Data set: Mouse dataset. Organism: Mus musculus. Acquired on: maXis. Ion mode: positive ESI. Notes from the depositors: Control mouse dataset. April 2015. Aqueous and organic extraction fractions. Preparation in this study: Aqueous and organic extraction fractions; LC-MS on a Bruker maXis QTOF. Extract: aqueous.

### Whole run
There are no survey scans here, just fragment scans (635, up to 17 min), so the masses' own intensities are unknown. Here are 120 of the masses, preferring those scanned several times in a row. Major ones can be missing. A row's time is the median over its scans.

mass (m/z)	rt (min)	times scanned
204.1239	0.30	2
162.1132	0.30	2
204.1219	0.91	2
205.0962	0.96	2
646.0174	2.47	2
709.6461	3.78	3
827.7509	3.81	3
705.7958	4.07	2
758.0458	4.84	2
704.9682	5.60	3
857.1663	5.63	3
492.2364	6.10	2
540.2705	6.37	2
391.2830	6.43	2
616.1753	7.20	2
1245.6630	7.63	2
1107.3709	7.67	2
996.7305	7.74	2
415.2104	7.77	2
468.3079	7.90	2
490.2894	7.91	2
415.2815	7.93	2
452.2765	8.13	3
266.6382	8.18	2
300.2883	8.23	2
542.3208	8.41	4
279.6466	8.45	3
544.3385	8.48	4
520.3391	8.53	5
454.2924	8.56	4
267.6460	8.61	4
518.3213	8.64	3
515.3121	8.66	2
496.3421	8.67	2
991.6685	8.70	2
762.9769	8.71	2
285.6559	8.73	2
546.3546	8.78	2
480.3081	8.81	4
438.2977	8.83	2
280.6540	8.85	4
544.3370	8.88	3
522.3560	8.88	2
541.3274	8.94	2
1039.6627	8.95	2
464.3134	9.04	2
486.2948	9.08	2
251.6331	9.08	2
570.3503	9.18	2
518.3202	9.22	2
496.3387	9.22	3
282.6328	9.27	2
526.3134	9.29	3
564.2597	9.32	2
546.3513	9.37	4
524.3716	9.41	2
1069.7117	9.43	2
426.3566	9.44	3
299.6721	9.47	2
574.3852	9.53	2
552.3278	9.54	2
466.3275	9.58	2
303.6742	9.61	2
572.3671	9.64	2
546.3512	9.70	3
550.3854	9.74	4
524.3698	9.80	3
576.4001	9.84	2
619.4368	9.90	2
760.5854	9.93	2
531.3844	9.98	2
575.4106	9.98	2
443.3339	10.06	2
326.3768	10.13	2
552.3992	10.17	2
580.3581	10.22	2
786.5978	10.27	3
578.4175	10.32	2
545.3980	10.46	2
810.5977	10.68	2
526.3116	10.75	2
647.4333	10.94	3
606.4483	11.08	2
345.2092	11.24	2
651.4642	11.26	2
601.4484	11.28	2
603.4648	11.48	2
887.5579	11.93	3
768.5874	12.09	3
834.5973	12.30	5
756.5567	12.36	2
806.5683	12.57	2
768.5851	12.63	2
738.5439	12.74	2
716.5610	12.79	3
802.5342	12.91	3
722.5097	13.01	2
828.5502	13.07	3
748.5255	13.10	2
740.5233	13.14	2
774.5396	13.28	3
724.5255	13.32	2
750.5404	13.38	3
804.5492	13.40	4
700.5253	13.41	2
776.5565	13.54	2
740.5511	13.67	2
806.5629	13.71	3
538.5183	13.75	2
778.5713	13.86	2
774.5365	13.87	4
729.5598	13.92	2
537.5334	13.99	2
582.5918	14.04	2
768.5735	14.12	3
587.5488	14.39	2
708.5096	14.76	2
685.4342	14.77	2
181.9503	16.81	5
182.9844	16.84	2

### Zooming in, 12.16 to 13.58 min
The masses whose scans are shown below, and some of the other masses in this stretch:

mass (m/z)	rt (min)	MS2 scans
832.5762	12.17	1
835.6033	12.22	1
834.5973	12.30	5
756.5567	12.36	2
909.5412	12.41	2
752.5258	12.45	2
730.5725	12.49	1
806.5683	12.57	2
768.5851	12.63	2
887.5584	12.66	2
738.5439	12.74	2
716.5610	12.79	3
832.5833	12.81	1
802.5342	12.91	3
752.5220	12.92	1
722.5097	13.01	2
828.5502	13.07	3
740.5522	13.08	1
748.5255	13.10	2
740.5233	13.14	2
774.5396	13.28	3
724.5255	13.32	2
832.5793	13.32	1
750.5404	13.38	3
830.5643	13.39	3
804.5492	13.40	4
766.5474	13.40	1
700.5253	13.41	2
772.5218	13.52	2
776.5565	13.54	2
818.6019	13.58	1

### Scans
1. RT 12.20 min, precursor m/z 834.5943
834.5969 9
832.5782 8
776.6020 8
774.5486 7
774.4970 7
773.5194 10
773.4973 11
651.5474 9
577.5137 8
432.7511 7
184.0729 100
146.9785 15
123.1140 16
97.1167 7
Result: Likely the lipid PC 40:6 (C48H84NO8P, [M+H]+).

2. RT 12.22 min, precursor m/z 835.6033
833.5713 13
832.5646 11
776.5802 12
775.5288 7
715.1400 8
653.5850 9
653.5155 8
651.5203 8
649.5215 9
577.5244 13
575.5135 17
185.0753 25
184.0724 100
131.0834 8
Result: A weak lead: PC 40:6, C48H84NO8P, [M+H]+. What was isolated is the M+1 isotope of that ion.

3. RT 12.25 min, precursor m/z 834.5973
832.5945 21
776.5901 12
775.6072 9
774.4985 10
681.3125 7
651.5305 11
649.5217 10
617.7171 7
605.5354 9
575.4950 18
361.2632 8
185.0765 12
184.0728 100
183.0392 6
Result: Lipid: PC 40:6 (C48H84NO8P, [M+H]+). Sum composition; the individual chains are not resolved.
Fragment ions:
  776.5901 C46H83NO6P+ loss of C2H2O2

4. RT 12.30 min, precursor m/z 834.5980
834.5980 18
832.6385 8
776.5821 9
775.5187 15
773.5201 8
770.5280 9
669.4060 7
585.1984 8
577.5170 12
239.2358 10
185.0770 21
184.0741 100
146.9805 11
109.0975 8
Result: C48H85NO8P+; most likely C48H84NO8P as [M+H]+. No structure assigned.
Fragment ions:
  239.2358 C16H31O+
  577.5170 C37H69O4+
  834.5980 C48H85NO8P+ precursor

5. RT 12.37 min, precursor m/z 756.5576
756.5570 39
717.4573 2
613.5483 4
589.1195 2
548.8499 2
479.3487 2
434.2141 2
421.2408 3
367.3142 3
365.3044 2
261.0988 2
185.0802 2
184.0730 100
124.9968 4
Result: C42H79NO8P+; most likely C42H78NO8P as [M+H]+. No structure assigned. Class: Glycerophospholipids.

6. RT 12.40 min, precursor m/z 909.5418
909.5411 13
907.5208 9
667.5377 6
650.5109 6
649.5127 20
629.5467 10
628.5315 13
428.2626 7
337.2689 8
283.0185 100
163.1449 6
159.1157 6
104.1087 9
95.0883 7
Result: C47H83NaO13P+; most likely C47H83O13P as [M+Na]+. No structure assigned.
Fragment ions:
  159.1157 C12H15+
  337.2689 C19H38NaO3+
  909.5411 C47H83NaO13P+ precursor

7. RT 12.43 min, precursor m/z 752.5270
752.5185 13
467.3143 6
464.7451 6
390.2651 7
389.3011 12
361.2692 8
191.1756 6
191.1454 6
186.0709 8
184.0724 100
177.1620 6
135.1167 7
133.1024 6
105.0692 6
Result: C42H75NO8P+; most likely C42H74NO8P as [M+H]+. No structure assigned. This scan alone may not settle the call.
Fragment ions:
  105.0692 C8H9+
  135.1167 C10H15+
  177.1620 C13H21+
  390.2651 C23H36NO4+
  467.3143 C23H48O7P+
  752.5185 C42H75NO8P+ precursor

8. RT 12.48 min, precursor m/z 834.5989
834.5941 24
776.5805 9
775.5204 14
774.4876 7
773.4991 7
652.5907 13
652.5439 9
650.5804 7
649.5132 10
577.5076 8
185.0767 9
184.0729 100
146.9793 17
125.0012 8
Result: C48H85NO8P+; most likely C48H84NO8P as [M+H]+. No structure assigned.
Fragment ions:
  775.5204 C45H76O8P+ loss of C3H9N
  834.5941 C48H85NO8P+ precursor

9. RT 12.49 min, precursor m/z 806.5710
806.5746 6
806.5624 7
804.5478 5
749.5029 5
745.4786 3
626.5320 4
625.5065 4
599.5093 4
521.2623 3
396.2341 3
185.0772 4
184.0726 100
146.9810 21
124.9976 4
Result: C46H81NO8P+; most likely C46H80NO8P as [M+H]+. No structure assigned.

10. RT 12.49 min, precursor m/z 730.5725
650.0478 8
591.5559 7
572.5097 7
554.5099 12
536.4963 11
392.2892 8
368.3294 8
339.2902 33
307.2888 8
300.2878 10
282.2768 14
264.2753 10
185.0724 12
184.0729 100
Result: Ion formula probably C41H81NO7P+. Class: Glycerophospholipids.
Fragment ions:
  282.2768 C18H36NO+
  300.2878 C18H38NO2+
  339.2902 C21H39O3+
  368.3294 C26H42N+
  392.2892 C20H43NO4P+
  554.5099 C34H68NO4+ loss of C7H13O3P

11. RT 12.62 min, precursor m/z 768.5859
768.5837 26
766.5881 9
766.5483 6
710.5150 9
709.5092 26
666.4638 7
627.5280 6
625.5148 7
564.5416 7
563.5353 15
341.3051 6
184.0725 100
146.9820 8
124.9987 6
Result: Likely the lipid PC O-36:4 (C44H82NO7P, [M+H]+).
Fragment ions:
  124.9987 C2H6O4P+
  341.3051 C21H41O3+
  563.5353 C37H71O3+
  768.5837 C44H83NO7P+ precursor

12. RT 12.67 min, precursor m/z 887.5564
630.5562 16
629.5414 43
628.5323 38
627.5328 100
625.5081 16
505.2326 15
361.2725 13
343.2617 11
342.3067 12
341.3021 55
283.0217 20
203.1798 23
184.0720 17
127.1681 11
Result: A weak lead: PI 38:4, C47H83O13P, [M+H]+.
Fragment ions:
  203.1798 C15H23+
  341.3021 C21H41O3+
  343.2617 C23H35O2+
  361.2725 C23H37O3+
  627.5328 C41H71O4+
  630.5562 C41H74O4+•

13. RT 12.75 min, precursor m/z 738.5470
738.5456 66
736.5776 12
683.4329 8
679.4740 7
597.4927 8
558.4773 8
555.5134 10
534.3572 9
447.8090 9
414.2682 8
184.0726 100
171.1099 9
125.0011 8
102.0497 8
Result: A weak lead: PC O-34:5, C42H76NO7P, [M+H]+. This scan alone may not settle the call.
Fragment ions:
  534.3572 C27H53NO7P+
  555.5134 C38H67O2+ loss of C4H10NO5P
  738.5456 C42H77NO7P+ precursor

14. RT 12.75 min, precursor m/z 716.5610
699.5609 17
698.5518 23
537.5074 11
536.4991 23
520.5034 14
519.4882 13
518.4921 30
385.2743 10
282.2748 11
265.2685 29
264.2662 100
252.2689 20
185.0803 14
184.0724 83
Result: [M+H]+ of PC O-32:2, C40H78NO7P (rule-based lipid annotation).
Fragment ions:
  185.0803 C9H13O4+
  252.2689 C17H34N+
  264.2662 C18H34N+
  385.2743 C25H37O3+
  518.4921 C34H64NO2+ loss of C6H15O5P
  536.4991 C34H66NO3+ loss of C6H13O4P
  698.5518 C40H77NO6P+ loss of H2O

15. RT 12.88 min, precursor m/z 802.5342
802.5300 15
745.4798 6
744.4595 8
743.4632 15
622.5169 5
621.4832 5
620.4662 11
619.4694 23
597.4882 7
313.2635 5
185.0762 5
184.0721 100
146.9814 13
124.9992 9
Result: C46H77NO8P+; most likely C46H76NO8P as [M+H]+. No structure assigned.
Fragment ions:
  124.9992 C2H6O4P+
  743.4632 C43H68O8P+ loss of C3H9N
  744.4595 C42H67NO8P+ loss of C4H10
  745.4798 C43H70O8P+ loss of C3H7N
  802.5300 C46H77NO8P+ precursor

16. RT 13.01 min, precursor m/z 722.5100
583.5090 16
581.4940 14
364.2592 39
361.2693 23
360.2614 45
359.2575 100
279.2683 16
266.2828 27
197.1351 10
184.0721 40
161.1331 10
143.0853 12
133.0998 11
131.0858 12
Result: Composition C41H73NO7P+; not identified further. Class: Glycerophospholipids.
Fragment ions:
  131.0858 C10H11+
  133.0998 C10H13+
  143.0853 C11H11+
  161.1331 C12H17+
  266.2828 C18H36N+
  279.2683 C19H35O+
  359.2575 C23H35O3+
  364.2592 C18H39NO4P+
  581.4940 C39H65O3+ loss of C2H8NO4P
  583.5090 C39H67O3+ loss of C2H6NO4P

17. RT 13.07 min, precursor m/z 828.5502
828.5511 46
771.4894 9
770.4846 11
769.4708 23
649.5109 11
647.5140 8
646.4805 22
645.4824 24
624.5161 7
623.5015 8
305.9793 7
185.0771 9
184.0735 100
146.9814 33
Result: C48H79NO8P+; most likely C48H78NO8P as [M+H]+. No structure assigned.
Fragment ions:
  770.4846 C45H71O8P+•
  771.4894 C45H72O8P+ loss of C3H7N
  828.5511 C48H79NO8P+ precursor

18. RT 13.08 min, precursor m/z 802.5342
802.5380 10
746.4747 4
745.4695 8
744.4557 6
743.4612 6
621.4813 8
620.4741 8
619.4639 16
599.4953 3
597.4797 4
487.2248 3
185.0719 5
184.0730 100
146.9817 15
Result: C46H77NO8P+; most likely C46H76NO8P as [M+H]+. No structure assigned.
Fragment ions:
  743.4612 C43H68O8P+ loss of C3H9N
  744.4557 C42H67NO8P+ loss of C4H10
  802.5380 C46H77NO8P+ precursor

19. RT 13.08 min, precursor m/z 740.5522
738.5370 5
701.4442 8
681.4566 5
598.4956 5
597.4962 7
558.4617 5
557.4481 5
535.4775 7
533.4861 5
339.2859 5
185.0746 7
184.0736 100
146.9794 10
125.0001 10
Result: Ion formula probably C42H79NO7P+. This scan alone may not settle the call.
Fragment ions:
  125.0001 C2H6O4P+
  597.4962 C36H70O4P+ loss of C6H9NO3
  598.4956 C35H69NO4P+ loss of C7H10O3

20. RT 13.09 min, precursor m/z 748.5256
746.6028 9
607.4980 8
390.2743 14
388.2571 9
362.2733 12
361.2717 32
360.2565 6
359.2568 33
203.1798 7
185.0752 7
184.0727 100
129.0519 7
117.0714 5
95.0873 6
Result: Composition C43H75NO7P+; not identified further. Class: Glycerophospholipids.
Fragment ions:
  203.1798 C15H23+
  359.2568 C23H35O3+
  361.2717 C23H37O3+
  390.2743 C20H41NO4P+

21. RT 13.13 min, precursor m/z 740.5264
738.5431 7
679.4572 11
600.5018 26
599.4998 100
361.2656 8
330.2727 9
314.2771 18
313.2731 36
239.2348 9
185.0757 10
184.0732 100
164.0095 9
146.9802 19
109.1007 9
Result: Composition C41H75NO8P+; not identified further.
Fragment ions:
  109.1007 C8H13+
  164.0095 C4H7NO4P+
  239.2348 C16H31O+
  313.2731 C19H37O3+
  599.4998 C39H67O4+ loss of C2H8NO4P
  679.4572 C38H66NO7P+•

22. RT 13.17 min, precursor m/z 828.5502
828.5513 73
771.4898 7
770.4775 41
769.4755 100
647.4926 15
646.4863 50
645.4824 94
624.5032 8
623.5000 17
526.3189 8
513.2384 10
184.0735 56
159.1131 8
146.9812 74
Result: Composition C46H80NNaO8P+; not identified further. Class: Glycerophospholipids.
Fragment ions:
  146.9812 C2H5NaO4P+
  513.2384 C27H39NaO6P+
  769.4755 C43H71NaO8P+ loss of C3H9N
  771.4898 C43H73NaO8P+ loss of C3H7N
  828.5513 C46H80NNaO8P+ precursor

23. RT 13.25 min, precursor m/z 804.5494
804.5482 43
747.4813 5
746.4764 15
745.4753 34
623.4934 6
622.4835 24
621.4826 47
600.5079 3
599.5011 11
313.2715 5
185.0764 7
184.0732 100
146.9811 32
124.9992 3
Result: Composition C44H80NNaO8P+; not identified further.
Fragment ions:
  146.9811 C2H5NaO4P+
  313.2715 C19H37O3+
  745.4753 C41H71NaO8P+ loss of C3H9N
  804.5482 C44H80NNaO8P+ precursor

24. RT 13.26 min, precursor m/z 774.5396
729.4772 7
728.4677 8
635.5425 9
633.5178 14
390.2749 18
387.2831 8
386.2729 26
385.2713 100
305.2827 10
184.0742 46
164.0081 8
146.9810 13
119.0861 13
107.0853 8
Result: Composition C45H77NO7P+; not identified further. Class: Glycerophospholipids.
Fragment ions:
  107.0853 C8H11+
  119.0861 C9H11+
  305.2827 C21H37O+
  390.2749 C20H41NO4P+
  635.5425 C43H71O3+ loss of C2H6NO4P

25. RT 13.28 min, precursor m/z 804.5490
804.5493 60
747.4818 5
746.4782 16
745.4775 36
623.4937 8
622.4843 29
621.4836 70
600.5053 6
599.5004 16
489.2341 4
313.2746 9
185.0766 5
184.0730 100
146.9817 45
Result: Composition C44H80NNaO8P+; not identified further.
Fragment ions:
  146.9817 C2H5NaO4P+
  313.2746 C19H37O3+
  489.2341 C25H39NaO6P+
  745.4775 C41H71NaO8P+ loss of C3H9N
  804.5493 C44H80NNaO8P+ precursor

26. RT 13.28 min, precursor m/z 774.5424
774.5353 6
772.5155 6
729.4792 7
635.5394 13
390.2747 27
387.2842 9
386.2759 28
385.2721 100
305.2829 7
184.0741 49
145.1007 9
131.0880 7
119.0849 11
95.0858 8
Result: Composition C45H77NO7P+; not identified further.
Fragment ions:
  95.0858 C7H11+
  119.0849 C9H11+
  145.1007 C11H13+
  305.2829 C21H37O+
  390.2747 C20H41NO4P+
  635.5394 C43H71O3+ loss of C2H6NO4P
  729.4792 C43H70O7P+ loss of C2H7N
  774.5353 C45H77NO7P+ precursor

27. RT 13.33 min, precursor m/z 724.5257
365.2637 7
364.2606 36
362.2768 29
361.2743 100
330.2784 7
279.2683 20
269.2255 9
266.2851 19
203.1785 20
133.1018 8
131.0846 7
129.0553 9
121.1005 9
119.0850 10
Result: Composition C41H75NO7P+; not identified further. Class: Glycerophospholipids.
Fragment ions:
  119.0850 C9H11+
  121.1005 C9H13+
  129.0553 C6H9O3+
  131.0846 C10H11+
  133.1018 C10H13+
  203.1785 C15H23+
  266.2851 C18H36N+
  269.2255 C20H29+
  279.2683 C19H35O+
  330.2784 C22H36NO+
  361.2743 C23H37O3+

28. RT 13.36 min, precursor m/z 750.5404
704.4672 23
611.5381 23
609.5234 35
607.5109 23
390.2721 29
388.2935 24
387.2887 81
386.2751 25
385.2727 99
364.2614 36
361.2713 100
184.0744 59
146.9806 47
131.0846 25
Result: Composition C43H77NO7P+; not identified further.
Fragment ions:
  131.0846 C10H11+
  361.2713 C23H37O3+
  387.2887 C25H39O3+
  607.5109 C41H67O3+
  609.5234 C41H69O3+ loss of C2H8NO4P
  611.5381 C41H71O3+ loss of C2H6NO4P

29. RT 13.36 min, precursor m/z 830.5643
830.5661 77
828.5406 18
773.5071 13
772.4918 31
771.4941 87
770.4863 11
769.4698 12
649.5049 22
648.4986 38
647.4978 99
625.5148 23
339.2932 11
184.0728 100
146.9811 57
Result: Composition C46H82NNaO8P+; not identified further.
Fragment ions:
  146.9811 C2H5NaO4P+
  339.2932 C24H37N+•
  771.4941 C43H73NaO8P+ loss of C3H9N
  772.4918 C42H72NNaO8P+ loss of C4H10
  773.5071 C43H75NaO8P+ loss of C3H7N
  830.5661 C46H82NNaO8P+ precursor

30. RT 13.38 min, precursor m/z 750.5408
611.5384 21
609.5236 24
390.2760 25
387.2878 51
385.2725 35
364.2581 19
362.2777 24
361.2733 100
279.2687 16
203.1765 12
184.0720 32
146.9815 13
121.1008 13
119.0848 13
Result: Composition C43H77NO7P+; not identified further.
Fragment ions:
  119.0848 C9H11+
  121.1008 C9H13+
  279.2687 C19H35O+
  361.2733 C23H37O3+
  364.2581 C18H39NO4P+
  387.2878 C25H39O3+
  609.5236 C41H69O3+ loss of C2H8NO4P
  611.5384 C41H71O3+ loss of C2H6NO4P

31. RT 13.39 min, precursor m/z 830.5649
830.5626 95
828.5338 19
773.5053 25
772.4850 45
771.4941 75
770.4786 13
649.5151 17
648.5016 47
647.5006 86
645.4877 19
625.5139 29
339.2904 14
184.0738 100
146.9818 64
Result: Composition C46H82NNaO8P+; not identified further. Class: Glycerophospholipids.
Fragment ions:
  146.9818 C2H5NaO4P+
  339.2904 C21H39O3+
  771.4941 C43H73NaO8P+ loss of C3H9N
  772.4850 C42H72NNaO8P+ loss of C4H10
  773.5053 C43H75NaO8P+ loss of C3H7N
  830.5626 C46H82NNaO8P+ precursor

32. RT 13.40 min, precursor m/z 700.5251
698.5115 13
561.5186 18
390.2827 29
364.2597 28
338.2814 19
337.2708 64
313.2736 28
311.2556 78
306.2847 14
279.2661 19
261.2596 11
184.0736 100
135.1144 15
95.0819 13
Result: Ion formula probably C39H75NO7P+. Class: Glycerophospholipids.
Fragment ions:
  279.2661 C19H35O+
  311.2556 C19H35O3+
  313.2736 C19H37O3+
  337.2708 C21H37O3+
  364.2597 C18H39NO4P+

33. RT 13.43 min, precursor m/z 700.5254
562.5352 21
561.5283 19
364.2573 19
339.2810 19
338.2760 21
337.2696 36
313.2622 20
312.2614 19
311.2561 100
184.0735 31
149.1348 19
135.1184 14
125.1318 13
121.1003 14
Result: Ion formula probably C39H75NO7P+. Class: Glycerophospholipids.
Fragment ions:
  121.1003 C9H13+
  125.1318 C9H17+
  311.2561 C19H35O3+
  364.2573 C22H36O4+•

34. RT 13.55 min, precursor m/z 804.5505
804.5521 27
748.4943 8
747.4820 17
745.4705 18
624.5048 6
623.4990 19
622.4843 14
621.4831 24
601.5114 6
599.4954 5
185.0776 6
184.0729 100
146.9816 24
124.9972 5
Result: Likely the lipid PC 38:7 (C46H78NO8P, [M+H]+). This scan alone may not settle the call.
Fragment ions:
  747.4820 C42H70NO8P+•
  748.4943 C42H71NO8P+ loss of C4H8
  804.5521 C46H79NO8P+ precursor

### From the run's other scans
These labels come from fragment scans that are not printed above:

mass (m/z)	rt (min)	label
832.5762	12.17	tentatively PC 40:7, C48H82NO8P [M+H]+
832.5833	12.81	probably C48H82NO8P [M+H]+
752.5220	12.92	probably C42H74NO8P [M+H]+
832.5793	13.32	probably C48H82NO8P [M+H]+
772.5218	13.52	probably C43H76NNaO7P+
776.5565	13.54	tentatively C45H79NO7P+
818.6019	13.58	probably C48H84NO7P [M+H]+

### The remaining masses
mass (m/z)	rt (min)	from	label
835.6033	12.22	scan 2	perhaps an isotope peak of C48H85NO8P+
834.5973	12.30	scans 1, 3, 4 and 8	likely PC 40:6, C48H84NO8P [M+H]+
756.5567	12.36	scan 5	probably C42H78NO8P [M+H]+
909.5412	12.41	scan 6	probably C47H83O13P [M+Na]+
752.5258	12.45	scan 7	probably C42H74NO8P [M+H]+
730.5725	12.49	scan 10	tentatively C41H81NO7P+
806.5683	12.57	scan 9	probably C46H80NO8P [M+H]+
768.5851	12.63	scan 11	likely PC O-36:4, C44H82NO7P [M+H]+
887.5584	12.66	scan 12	tentatively PI 38:4, C47H83O13P [M+H]+
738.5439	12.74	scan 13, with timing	tentatively PC O-34:5, C42H76NO7P [M+H]+, though it may just be [M+Na]+ of the molecule that gives 716.5610 (PC O-32:2)
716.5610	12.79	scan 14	PC O-32:2, C40H78NO7P [M+H]+
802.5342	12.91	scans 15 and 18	probably C46H76NO8P [M+H]+
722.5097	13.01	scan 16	C41H73NO7P+
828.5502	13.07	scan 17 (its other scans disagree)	probably C48H78NO8P [M+H]+
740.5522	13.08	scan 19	tentatively C42H79NO7P+
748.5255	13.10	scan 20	C43H75NO7P+
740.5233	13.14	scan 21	C41H75NO8P+
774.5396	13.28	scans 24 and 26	C45H77NO7P+
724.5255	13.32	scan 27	C41H75NO7P+
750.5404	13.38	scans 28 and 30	C43H77NO7P+
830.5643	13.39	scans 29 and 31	C46H82NNaO8P+
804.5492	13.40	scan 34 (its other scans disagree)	likely PC 38:7, C46H78NO8P [M+H]+
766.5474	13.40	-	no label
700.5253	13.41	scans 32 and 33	tentatively C39H75NO7P+